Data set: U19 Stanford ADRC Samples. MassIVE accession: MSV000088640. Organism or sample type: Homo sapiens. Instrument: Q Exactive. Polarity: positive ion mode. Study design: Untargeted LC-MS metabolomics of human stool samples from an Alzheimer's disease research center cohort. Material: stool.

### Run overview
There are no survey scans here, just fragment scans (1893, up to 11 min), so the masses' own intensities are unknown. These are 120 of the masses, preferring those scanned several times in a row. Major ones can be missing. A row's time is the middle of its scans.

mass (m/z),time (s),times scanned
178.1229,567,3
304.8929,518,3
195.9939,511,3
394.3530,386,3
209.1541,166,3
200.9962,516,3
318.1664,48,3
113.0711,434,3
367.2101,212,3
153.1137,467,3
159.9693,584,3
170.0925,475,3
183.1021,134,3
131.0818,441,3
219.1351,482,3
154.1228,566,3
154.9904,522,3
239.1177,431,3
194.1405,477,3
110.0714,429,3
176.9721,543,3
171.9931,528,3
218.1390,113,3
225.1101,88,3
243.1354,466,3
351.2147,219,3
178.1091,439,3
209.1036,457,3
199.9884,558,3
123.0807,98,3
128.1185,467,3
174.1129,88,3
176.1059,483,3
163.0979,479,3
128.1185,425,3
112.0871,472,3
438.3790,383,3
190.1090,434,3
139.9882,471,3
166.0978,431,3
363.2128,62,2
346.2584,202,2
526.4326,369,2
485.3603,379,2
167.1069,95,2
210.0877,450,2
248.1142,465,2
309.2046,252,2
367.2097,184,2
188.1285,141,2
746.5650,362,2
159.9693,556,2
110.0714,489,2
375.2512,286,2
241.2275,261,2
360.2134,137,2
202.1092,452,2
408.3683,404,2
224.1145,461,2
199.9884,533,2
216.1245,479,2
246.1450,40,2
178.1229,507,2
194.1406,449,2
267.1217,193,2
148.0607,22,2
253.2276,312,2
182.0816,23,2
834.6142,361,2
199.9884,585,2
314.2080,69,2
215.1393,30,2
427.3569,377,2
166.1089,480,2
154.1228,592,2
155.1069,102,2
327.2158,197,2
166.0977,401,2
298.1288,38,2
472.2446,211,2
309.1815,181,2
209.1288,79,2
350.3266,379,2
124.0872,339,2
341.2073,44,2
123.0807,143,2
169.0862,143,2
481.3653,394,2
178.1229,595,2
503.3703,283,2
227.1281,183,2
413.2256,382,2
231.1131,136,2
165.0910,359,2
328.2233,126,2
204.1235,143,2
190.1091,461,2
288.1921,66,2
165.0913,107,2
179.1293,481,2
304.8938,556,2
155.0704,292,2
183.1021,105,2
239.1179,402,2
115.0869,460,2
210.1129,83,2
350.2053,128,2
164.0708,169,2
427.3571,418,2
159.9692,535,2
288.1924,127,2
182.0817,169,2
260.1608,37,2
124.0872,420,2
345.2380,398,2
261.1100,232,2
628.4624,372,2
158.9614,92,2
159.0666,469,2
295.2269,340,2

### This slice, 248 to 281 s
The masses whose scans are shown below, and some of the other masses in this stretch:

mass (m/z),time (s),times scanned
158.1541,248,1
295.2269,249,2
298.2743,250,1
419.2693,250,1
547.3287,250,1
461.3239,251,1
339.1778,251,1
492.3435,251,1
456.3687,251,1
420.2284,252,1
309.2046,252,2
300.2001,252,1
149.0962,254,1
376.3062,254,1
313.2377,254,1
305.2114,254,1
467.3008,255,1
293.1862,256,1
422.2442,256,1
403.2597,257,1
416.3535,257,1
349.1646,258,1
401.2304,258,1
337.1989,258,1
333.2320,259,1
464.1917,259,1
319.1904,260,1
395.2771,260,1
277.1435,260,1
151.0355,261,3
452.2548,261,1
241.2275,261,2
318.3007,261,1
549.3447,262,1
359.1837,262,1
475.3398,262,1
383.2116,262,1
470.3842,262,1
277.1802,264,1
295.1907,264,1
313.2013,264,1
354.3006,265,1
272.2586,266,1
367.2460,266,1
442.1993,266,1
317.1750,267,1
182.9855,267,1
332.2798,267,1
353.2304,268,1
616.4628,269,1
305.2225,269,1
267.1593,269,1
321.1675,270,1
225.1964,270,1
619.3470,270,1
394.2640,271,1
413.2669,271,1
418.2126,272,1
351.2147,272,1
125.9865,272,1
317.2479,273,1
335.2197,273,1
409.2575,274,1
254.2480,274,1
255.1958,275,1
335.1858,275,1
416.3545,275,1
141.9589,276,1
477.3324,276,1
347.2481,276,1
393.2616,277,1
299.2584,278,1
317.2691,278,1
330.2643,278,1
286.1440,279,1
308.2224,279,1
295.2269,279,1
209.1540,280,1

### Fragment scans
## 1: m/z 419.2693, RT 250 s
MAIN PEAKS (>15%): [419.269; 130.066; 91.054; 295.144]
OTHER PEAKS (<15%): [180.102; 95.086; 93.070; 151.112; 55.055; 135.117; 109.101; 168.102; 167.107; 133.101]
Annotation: Tentative formulas, best first: C27H35N2O2+, score 0.60; C19H39N4O4S+, score 0.09. The first would be C27H34N2O2 as [M+H]+. Under C27H35N2O2+: assigned product ions: 295.144 C18H19N2O2+, 180.102 C10H14NO2+, 168.102 C9H14NO2+, 167.107 C10H15O2+, 151.112 C10H15O+, 135.117 C10H15+, 133.101 C10H13+, 130.066 C9H8N+, 109.101 C8H13+, 95.086 C7H11+, 93.070 C7H9+, 91.054 C7H7+, 55.055 C4H7+. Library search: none.

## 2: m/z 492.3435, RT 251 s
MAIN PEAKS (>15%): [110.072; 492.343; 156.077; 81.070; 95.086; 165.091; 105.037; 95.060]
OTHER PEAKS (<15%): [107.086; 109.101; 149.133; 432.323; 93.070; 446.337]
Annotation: Composition C27H46N3O5+; not identified further. (p = 0.97).
Peak assignments: 492.343 C27H46N3O5+ precursor; 446.337 C26H44N3O3+; 432.323 C25H42N3O3+; 165.091 C10H13O2+; 156.077 C6H10N3O2+; 149.133 C11H17+; 110.072 C5H8N3+; 109.101 C8H13+; 107.086 C8H11+; 95.086 C7H11+; 95.060 C5H7N2+; 93.070 C7H9+; 81.070 C6H9+

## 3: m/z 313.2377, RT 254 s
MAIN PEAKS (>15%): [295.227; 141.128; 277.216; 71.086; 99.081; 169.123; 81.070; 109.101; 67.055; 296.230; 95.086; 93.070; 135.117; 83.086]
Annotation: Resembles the [M+H]+ spectrum of FA 18:2;O (m/z 297.2424); the precursor differs by +O. Likely C18H32O4, observed as [M+H]+. The link is tentative.
Peak assignments: 295.227 C18H31O3+; 277.216 C18H29O2+; 169.123 C10H17O2+; 135.117 C10H15+; 109.101 C8H13+; 99.081 C6H11O+; 95.086 C7H11+; 93.070 C7H9+; 83.086 C6H11+; 81.070 C6H9+; 71.086 C5H11+; 67.055 C5H7+

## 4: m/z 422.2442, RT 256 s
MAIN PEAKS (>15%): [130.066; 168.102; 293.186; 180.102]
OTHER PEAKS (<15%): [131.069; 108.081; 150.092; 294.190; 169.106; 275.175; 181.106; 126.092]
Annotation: C25H32N3O3+; most likely C25H31N3O3 as [M+H]+. No structure assigned. (p = 0.90).
Peak assignments: 293.186 C16H25N2O3+; 180.102 C10H14NO2+; 168.102 C9H14NO2+; 150.092 C9H12NO+; 130.066 C9H8N+; 108.081 C7H10N+

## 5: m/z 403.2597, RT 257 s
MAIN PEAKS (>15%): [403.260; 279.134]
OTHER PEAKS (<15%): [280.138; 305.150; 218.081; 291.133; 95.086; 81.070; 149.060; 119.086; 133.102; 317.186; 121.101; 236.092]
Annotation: Tentative composition C23H35N2O4+. (p = 0.59).
Peak assignments: 403.260 C23H35N2O4+ precursor; 317.186 C18H25N2O3+; 305.150 C16H21N2O4+; 291.133 C15H19N2O4+; 279.134 C14H19N2O4+; 236.092 C12H14NO4+; 218.081 C12H12NO3+; 149.060 C9H9O2+; 133.102 C10H13+; 121.101 C9H13+; 119.086 C9H11+; 95.086 C7H11+; 81.070 C6H9+

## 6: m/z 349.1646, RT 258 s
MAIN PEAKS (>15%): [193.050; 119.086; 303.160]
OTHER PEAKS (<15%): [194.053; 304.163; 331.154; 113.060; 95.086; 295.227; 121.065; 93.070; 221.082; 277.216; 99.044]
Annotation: C19H25O6+; most likely C19H24O6 as [M+H]+. No structure assigned. (p = 0.92).
Peak assignments: 331.154 C19H23O5+; 303.160 C18H23O4+; 193.050 C10H9O4+; 119.086 C9H11+; 113.060 C6H9O2+; 95.086 C7H11+
Structure candidates for C19H24O6 [M+H]+, most likely first: CCC(=CC(C)CCc1c(O)c2c(c(C)c1OC)COC2=O)C(=O)O 0.10; COc1cc2c(c(O)c1CC=C(C)CCCC(C)C(=O)O)COC2=O (in silico) 0.05; COc1c(C)c2c(c(O)c1CC=C(C)C(C)C(C)C(=O)O)C(=O)OC2 0.03; COc1cc2c(c(O)c1CC=C(C)CCCC(C)C(=O)O)C(=O)OC2 (in silico) 0.03; other 0.79

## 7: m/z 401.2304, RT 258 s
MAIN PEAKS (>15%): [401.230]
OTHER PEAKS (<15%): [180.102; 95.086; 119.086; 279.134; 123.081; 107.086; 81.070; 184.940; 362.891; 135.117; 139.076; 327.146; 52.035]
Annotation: Tentative composition C22H34NaO5+. This spectrum alone may not be enough to confirm it. (p = 0.57).
Peak assignments: 401.230 C22H34NaO5+ precursor; 139.076 C8H11O2+; 135.117 C10H15+; 123.081 C8H11O+; 119.086 C9H11+; 107.086 C8H11+; 95.086 C7H11+; 81.070 C6H9+

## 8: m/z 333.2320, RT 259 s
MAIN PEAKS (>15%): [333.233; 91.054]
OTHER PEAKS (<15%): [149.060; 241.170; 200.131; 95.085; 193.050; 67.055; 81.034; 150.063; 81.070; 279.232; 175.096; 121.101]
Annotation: Small ions: 121.101 C9H13+, 95.085 C7H11+, 91.054 C7H7+, 81.070 C6H9+, 81.034 C5H5O+, 67.055 C5H7+. Commonly read as 91.054 (benzyl or tropylium), though other structures fit. No formula scored well. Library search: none.

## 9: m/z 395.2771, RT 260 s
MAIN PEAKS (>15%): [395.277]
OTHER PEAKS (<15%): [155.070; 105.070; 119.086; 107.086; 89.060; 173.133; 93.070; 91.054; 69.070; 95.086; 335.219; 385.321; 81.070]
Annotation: Small ions: 173.133 C13H17+, 155.070 C8H11O3+, 119.086 C9H11+, 107.086 C8H11+, 105.070 C8H9+, 95.086 C7H11+, 93.070 C7H9+, 91.054 C7H7+, 89.060 C4H9O2+, 81.070 C6H9+, 69.070 C5H9+. Commonly read as 91.054 (benzyl or tropylium), 89.060 (polyethylene glycol unit), though other structures fit. No formula scored well. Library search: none.

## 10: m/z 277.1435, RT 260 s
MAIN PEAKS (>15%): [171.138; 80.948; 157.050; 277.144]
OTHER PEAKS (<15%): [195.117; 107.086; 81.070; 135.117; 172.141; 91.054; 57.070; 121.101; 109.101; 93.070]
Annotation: C16H21O4+; most likely C16H20O4 as [M+H]+. No structure assigned.

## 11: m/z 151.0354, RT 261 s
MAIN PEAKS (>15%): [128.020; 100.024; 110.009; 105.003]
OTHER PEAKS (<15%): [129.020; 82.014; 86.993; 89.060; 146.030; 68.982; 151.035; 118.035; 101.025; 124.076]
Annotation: Likely magnesium adduct ion: MgC5H7N2O2+. (p = 0.79)

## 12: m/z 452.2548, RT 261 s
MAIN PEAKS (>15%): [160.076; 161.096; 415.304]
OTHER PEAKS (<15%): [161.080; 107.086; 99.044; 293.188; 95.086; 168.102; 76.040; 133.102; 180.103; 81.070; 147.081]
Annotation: Tentative composition C26H34N3O4+. (p = 0.59).
Peak assignments: 293.188 C16H25N2O3+; 180.103 C10H14NO2+; 168.102 C9H14NO2+; 161.096 C11H13O+; 160.076 C10H10NO+; 147.081 C10H11O+; 133.102 C10H13+; 107.086 C8H11+; 99.044 C5H7O2+; 95.086 C7H11+; 81.070 C6H9+; 76.040 C2H6NO2+

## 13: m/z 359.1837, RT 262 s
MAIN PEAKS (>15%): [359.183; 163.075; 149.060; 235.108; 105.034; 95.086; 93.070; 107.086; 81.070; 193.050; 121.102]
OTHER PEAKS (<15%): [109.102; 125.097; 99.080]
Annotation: Tentative composition C19H28NaO5+. (p = 0.62).
Peak assignments: 359.183 C19H28NaO5+ precursor; 193.050 C10H9O4+; 163.075 C10H11O2+; 149.060 C9H9O2+; 125.097 C8H13O+; 121.102 C9H13+; 109.102 C8H13+; 107.086 C8H11+; 105.034 C7H5O+; 99.080 C6H11O+; 95.086 C7H11+; 93.070 C7H9+; 81.070 C6H9+

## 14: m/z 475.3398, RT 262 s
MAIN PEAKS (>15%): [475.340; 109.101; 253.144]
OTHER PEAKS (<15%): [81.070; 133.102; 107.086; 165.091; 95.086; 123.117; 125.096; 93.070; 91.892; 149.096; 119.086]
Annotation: C27H48NaO5+; most likely C27H48O5 as [M+Na]+. No structure assigned. Another ion of the same compound would help confirm this. (p = 0.80).
Peak assignments: 475.340 C27H48NaO5+ precursor; 253.144 C14H21O4+; 165.091 C10H13O2+; 149.096 C10H13O+; 133.102 C10H13+; 125.096 C8H13O+; 123.117 C9H15+; 119.086 C9H11+; 109.101 C8H13+; 107.086 C8H11+; 95.086 C7H11+; 93.070 C7H9+; 81.070 C6H9+

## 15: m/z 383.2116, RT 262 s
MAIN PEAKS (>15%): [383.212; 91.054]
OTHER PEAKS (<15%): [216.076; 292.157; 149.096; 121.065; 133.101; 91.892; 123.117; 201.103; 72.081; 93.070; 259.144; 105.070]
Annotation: Small ions: 149.096 C10H13O+, 133.101 C10H13+, 123.117 C9H15+, 121.065 C8H9O+, 105.070 C8H9+, 93.070 C7H9+, 91.054 C7H7+, 72.081 C4H10N+. Commonly read as 91.054 (benzyl or tropylium), though other structures fit. No formula scored well. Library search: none.

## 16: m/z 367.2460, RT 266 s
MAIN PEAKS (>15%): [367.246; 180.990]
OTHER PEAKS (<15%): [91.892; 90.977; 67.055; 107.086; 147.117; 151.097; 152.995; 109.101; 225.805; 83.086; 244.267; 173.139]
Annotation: Tentative composition C19H36NaO5+. This scan alone may not settle the call.

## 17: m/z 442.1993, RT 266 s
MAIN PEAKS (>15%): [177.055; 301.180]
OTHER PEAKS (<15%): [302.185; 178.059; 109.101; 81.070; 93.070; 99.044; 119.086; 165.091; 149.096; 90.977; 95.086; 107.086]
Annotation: Neutral losses: C2H8NO4P to 301.180. Small ions: 109.101 C8H13+, 81.070 C6H9+. No formula scored well. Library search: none.

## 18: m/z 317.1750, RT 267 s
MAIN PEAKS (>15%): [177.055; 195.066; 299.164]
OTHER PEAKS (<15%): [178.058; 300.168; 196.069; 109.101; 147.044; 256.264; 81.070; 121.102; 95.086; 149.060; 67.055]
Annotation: Composition C19H25O4+; not identified further. (p = 0.99).
Peak assignments: 299.164 C19H23O3+; 195.066 C10H11O4+; 177.055 C10H9O3+; 149.060 C9H9O2+; 147.044 C9H7O2+; 121.102 C9H13+; 109.101 C8H13+; 95.086 C7H11+; 81.070 C6H9+; 67.055 C5H7+

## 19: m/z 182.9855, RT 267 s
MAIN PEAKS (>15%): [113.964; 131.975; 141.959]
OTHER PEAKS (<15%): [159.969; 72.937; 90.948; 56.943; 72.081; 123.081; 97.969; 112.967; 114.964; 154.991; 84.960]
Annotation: Reads as inorganic or metal-containing ion. (p = 0.80)

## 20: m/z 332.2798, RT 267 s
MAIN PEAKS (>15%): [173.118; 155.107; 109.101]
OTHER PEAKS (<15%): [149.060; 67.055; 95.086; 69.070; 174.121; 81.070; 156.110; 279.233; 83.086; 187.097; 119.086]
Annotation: C18H38NO4+; most likely C18H34O4 as [M+NH4]+. No structure assigned. (p = 0.85). Class: Fatty Acyls.
Peak assignments: 279.233 C18H31O2+; 173.118 C9H17O3+; 155.107 C9H15O2+; 119.086 C9H11+; 109.101 C8H13+; 95.086 C7H11+; 83.086 C6H11+; 81.070 C6H9+; 69.070 C5H9+; 67.055 C5H7+

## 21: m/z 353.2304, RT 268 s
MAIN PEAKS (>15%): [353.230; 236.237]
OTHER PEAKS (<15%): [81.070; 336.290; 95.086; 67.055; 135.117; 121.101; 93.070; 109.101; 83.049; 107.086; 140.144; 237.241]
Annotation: C18H34NaO5+; most likely C18H34O5 as [M+Na]+. No structure assigned.

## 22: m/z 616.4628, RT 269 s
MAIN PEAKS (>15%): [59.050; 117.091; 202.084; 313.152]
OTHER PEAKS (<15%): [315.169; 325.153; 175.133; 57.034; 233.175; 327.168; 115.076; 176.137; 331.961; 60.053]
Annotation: [M+NH4]+ of C30H62O11; best candidate, uncertain: PPG (10), CC(O)COC(C)COC(C)COC(C)COC(C)COC(C)COC(C)COC(C)COC(C)COC(C)CO. (p = 0.64). Class: Organooxygen compounds.
Peak assignments: 315.169 C15H25NO6+•; 175.133 C9H19O3+; 117.091 C6H13O2+; 59.050 C3H7O+; 57.034 C3H5O+
Structure candidates for C30H62O11 [M+NH4]+, most likely first: PPG (10), CC(O)COC(C)COC(C)COC(C)COC(C)COC(C)COC(C)COC(C)COC(C)COC(C)CO 0.64; CC(O)COC(C)COC(C)COC(C)COC(C)COCC(C)OCC(C)OCC(C)OCC(C)OCC(C)O 0.09; other 0.27

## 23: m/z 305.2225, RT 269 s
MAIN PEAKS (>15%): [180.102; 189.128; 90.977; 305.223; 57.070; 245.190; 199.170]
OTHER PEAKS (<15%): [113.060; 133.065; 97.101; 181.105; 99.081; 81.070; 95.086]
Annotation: Small ions: 113.060 C6H9O2+, 99.081 C6H11O+, 97.101 C7H13+, 95.086 C7H11+, 81.070 C6H9+, 57.070 C4H9+. No formula scored well. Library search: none.

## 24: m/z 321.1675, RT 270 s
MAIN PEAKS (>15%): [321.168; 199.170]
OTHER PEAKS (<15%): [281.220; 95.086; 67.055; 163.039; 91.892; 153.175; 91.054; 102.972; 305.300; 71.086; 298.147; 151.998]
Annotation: C16H26NaO5+; most likely C16H26O5 as [M+Na]+. No structure assigned. Another ion of the same compound would help confirm this. (p = 0.89).
Peak assignments: 321.168 C16H26NaO5+ precursor; 199.170 C12H23O2+; 163.039 C9H7O3+; 95.086 C7H11+; 91.054 C7H7+; 71.086 C5H11+; 67.055 C5H7+

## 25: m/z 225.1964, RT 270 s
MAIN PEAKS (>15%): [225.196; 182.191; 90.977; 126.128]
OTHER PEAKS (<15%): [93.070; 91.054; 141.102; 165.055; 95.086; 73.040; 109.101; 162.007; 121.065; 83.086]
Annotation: Tentative composition C13H25N2O+. This spectrum alone may not be enough to confirm it. (p = 0.79).
Peak assignments: 225.196 C13H25N2O+ precursor; 182.191 C12H24N+; 141.102 C7H13N2O+; 126.128 C8H16N+; 121.065 C8H9O+; 109.101 C8H13+; 95.086 C7H11+; 93.070 C7H9+; 91.054 C7H7+; 83.086 C6H11+; 73.040 C2H5N2O+

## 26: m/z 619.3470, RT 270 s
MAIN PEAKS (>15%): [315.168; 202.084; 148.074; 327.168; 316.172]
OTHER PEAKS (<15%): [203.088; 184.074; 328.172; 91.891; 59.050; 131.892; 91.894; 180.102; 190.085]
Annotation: [M+Na]+ of C33H48N4O6, probably Stercobilinogen, CCC1C(=O)NC(Cc2[nH]c(Cc3[nH]c(CC4NC(=O)C(C)C4CC)c(C)c3CCC(=O)O)c(CCC(=O)O)c2C)C1C. (p = 0.77).
Peak assignments: 202.084 C10H13NNaO2+; 148.074 C7H11NNaO+
Structure candidates for C33H48N4O6 [M+Na]+, most likely first: Stercobilinogen, CCC1C(=O)NC(Cc2[nH]c(Cc3[nH]c(CC4NC(=O)C(C)C4CC)c(C)c3CCC(=O)O)c(CCC(=O)O)c2C)C1C 0.77; other 0.23

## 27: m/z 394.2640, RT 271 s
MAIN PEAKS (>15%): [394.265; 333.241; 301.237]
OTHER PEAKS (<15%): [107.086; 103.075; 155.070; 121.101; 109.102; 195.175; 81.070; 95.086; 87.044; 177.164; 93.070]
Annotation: Small ions: 155.070 C8H11O3+, 121.101 C9H13+, 109.102 C8H13+, 107.086 C8H11+, 103.075 C5H11O2+, 95.086 C7H11+, 93.070 C7H9+, 87.044 C4H7O2+, 81.070 C6H9+. No formula scored well. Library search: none.

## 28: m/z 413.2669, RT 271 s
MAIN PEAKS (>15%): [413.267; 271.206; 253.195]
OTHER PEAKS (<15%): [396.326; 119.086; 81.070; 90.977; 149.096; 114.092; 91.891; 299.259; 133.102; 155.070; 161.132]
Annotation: Small ions: 161.132 C12H17+, 155.070 C8H11O3+, 149.096 C10H13O+, 133.102 C10H13+, 119.086 C9H11+, 114.092 C6H12NO+, 81.070 C6H9+. No formula scored well. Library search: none.

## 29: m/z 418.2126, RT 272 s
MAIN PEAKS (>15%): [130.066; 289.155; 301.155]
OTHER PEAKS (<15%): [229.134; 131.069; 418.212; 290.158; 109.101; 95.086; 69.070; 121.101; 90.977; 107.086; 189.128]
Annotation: C25H28N3O3+; most likely C25H27N3O3 as [M+H]+. No structure assigned. (p = 0.86).
Peak assignments: 418.212 C25H28N3O3+ precursor; 301.155 C17H21N2O3+; 289.155 C16H21N2O3+; 229.134 C14H17N2O+; 189.128 C13H17O+; 130.066 C9H8N+; 121.101 C9H13+; 109.101 C8H13+; 107.086 C8H11+; 95.086 C7H11+; 69.070 C5H9+

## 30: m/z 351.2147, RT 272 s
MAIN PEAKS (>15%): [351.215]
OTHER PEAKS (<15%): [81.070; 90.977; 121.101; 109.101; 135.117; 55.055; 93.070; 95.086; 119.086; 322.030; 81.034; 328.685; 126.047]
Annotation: C18H32NaO5+; most likely C18H32O5 as [M+Na]+. No structure assigned. Another ion of the same compound would help confirm this. (p = 0.84).
Peak assignments: 351.215 C18H32NaO5+ precursor; 135.117 C10H15+; 126.047 C10H6+•; 121.101 C9H13+; 119.086 C9H11+; 109.101 C8H13+; 95.086 C7H11+; 93.070 C7H9+; 81.070 C6H9+; 81.034 C5H5O+; 55.055 C4H7+

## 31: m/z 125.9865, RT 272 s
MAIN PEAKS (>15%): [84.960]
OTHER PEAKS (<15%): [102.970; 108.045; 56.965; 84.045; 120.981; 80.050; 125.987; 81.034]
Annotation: Likely calcium adduct ion: CaC3H4NO2+. (p = 0.65)

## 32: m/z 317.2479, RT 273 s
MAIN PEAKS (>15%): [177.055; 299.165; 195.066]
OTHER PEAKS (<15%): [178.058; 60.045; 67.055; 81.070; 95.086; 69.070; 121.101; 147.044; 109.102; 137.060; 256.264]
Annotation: Tentative composition C21H33O2+. Much of the strong signal is not assigned to this ion.

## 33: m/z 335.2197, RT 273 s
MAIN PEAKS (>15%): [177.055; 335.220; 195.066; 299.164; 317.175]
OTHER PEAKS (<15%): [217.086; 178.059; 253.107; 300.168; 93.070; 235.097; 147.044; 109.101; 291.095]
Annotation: Tentative composition C18H32NaO4+.

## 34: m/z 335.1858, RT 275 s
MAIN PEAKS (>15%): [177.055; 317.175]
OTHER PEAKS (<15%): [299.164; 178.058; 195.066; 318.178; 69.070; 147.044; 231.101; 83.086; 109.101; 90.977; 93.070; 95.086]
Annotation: Composition C19H27O5+; not identified further. (p = 0.99).
Peak assignments: 317.175 C19H25O4+; 299.164 C19H23O3+; 231.101 C14H15O3+; 195.066 C10H11O4+; 177.055 C10H9O3+; 147.044 C9H7O2+; 109.101 C8H13+; 95.086 C7H11+; 93.070 C7H9+; 83.086 C6H11+; 69.070 C5H9+

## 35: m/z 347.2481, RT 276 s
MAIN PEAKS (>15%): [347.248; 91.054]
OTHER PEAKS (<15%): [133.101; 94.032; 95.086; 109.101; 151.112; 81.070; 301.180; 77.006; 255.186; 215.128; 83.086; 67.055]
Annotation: Small ions: 133.101 C10H13+, 109.101 C8H13+, 95.086 C7H11+, 91.054 C7H7+, 83.086 C6H11+, 81.070 C6H9+, 67.055 C5H7+. Commonly read as 91.054 (benzyl or tropylium), though other structures fit. Tentative formulas, best first: C16H35N4O2S+, score 0.17; C24H31N2+, score 0.13. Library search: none.

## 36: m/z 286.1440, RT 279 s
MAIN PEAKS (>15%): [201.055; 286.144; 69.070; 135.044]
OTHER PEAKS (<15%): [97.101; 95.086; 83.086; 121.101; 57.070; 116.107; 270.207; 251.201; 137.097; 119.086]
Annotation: Composition C17H20NO3+; not identified further. (p = 1.00).
Peak assignments: 286.144 C17H20NO3+ precursor; 201.055 C12H9O3+; 137.097 C9H13O+; 135.044 C8H7O2+; 121.101 C9H13+; 119.086 C9H11+; 116.107 C6H14NO+; 97.101 C7H13+; 95.086 C7H11+; 83.086 C6H11+; 69.070 C5H9+; 57.070 C4H9+

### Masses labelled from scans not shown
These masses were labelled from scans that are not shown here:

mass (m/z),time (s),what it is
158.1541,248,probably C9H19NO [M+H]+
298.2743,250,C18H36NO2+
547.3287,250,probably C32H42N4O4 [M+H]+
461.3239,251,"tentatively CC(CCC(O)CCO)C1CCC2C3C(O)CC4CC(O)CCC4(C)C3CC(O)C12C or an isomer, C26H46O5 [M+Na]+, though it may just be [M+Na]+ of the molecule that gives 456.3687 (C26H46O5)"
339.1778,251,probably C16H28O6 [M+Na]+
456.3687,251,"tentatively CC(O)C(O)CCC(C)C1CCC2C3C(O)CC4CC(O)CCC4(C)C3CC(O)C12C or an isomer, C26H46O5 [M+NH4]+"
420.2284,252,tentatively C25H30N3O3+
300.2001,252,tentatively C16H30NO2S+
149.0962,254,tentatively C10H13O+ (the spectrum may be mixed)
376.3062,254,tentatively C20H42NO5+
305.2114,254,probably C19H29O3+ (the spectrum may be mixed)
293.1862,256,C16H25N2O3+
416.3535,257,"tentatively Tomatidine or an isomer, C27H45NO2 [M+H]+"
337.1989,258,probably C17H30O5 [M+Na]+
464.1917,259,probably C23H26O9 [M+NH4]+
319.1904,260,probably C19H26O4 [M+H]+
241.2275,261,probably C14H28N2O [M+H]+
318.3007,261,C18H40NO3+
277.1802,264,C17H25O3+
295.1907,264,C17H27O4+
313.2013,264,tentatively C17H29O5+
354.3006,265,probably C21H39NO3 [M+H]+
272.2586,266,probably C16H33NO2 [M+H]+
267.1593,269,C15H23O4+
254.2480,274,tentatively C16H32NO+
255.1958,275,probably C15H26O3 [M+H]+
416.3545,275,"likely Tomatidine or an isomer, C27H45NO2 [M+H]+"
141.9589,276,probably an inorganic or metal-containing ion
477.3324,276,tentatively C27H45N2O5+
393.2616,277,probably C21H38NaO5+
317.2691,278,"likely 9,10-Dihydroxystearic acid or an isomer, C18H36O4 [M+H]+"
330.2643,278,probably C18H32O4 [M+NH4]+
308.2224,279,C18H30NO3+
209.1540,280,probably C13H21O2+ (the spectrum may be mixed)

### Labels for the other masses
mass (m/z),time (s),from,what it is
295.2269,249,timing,probably [M+H-H2O]+ of the molecule that gives 313.2377 (C18H32O4)
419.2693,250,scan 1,not assigned
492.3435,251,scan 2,C27H46N3O5+
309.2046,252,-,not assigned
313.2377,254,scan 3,probably C18H32O4 [M+H]+
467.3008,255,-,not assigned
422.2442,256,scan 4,probably C25H31N3O3 [M+H]+
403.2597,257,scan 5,tentatively C23H35N2O4+
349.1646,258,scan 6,probably C19H24O6 [M+H]+
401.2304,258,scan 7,tentatively C22H34NaO5+
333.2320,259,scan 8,not assigned
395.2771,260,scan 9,not assigned
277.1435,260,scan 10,probably C16H20O4 [M+H]+
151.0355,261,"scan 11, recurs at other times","probably a magnesium adduct ion (perhaps background, or a peak's tail)"
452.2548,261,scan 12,tentatively C26H34N3O4+
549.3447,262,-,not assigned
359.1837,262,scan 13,tentatively C19H28NaO5+
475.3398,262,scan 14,probably C27H48O5 [M+Na]+
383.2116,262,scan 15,not assigned
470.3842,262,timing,probably [M+NH4]+ of the molecule that gives 475.3398 (C27H48O5)
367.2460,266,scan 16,tentatively C19H36NaO5+
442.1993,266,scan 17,not assigned
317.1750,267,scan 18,C19H25O4+
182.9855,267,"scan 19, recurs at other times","probably an inorganic or metal-containing ion (perhaps background, or a peak's tail)"
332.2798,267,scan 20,probably C18H34O4 [M+NH4]+
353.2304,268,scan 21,probably C18H34O5 [M+Na]+
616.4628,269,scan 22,"tentatively PPG (10), C30H62O11 [M+NH4]+, usually a lab contaminant"
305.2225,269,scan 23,not assigned
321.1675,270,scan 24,probably C16H26O5 [M+Na]+
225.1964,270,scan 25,tentatively C13H25N2O+
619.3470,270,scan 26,"likely Stercobilinogen, C33H48N4O6 [M+Na]+"
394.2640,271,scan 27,not assigned
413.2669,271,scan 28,not assigned
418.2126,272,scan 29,probably C25H27N3O3 [M+H]+
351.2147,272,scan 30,probably C18H32O5 [M+Na]+
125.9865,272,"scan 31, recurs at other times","probably a calcium adduct ion (perhaps background, or a peak's tail)"
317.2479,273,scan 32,tentatively C21H33O2+ (the spectrum may be mixed)
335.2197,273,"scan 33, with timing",probably [M+Na]+ of the molecule that gives 330.2643 (C18H32O4)
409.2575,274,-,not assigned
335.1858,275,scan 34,C19H27O5+
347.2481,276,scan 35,not assigned
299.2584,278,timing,"probably [M+H-H2O]+ of the molecule that gives 317.2691 (likely 9,10-Dihydroxystearic acid or an isomer)"
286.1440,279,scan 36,C17H20NO3+
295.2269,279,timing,probably [M+H-H2O]+ of the molecule that gives 330.2643 (C18H32O4)

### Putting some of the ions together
- At 254 s, 2 masses probably come from one molecule, C18H32O4: 313.2377 [M+H]+ and 295.2269 [M+H-H2O]+.
- At 262 s, 2 masses probably come from one molecule, C27H48O5: 475.3398 [M+Na]+ and 470.3842 [M+NH4]+.
- At 278 s, 2 masses probably come from one molecule, likely 9,10-Dihydroxystearic acid or an isomer (C18H36O4): 317.2691 [M+H]+ and 299.2584 [M+H-H2O]+.
- At 278 s, 3 masses probably come from one molecule, C18H32O4: 330.2643 [M+NH4]+, 335.2197 [M+Na]+ and 295.2269 [M+H-H2O]+.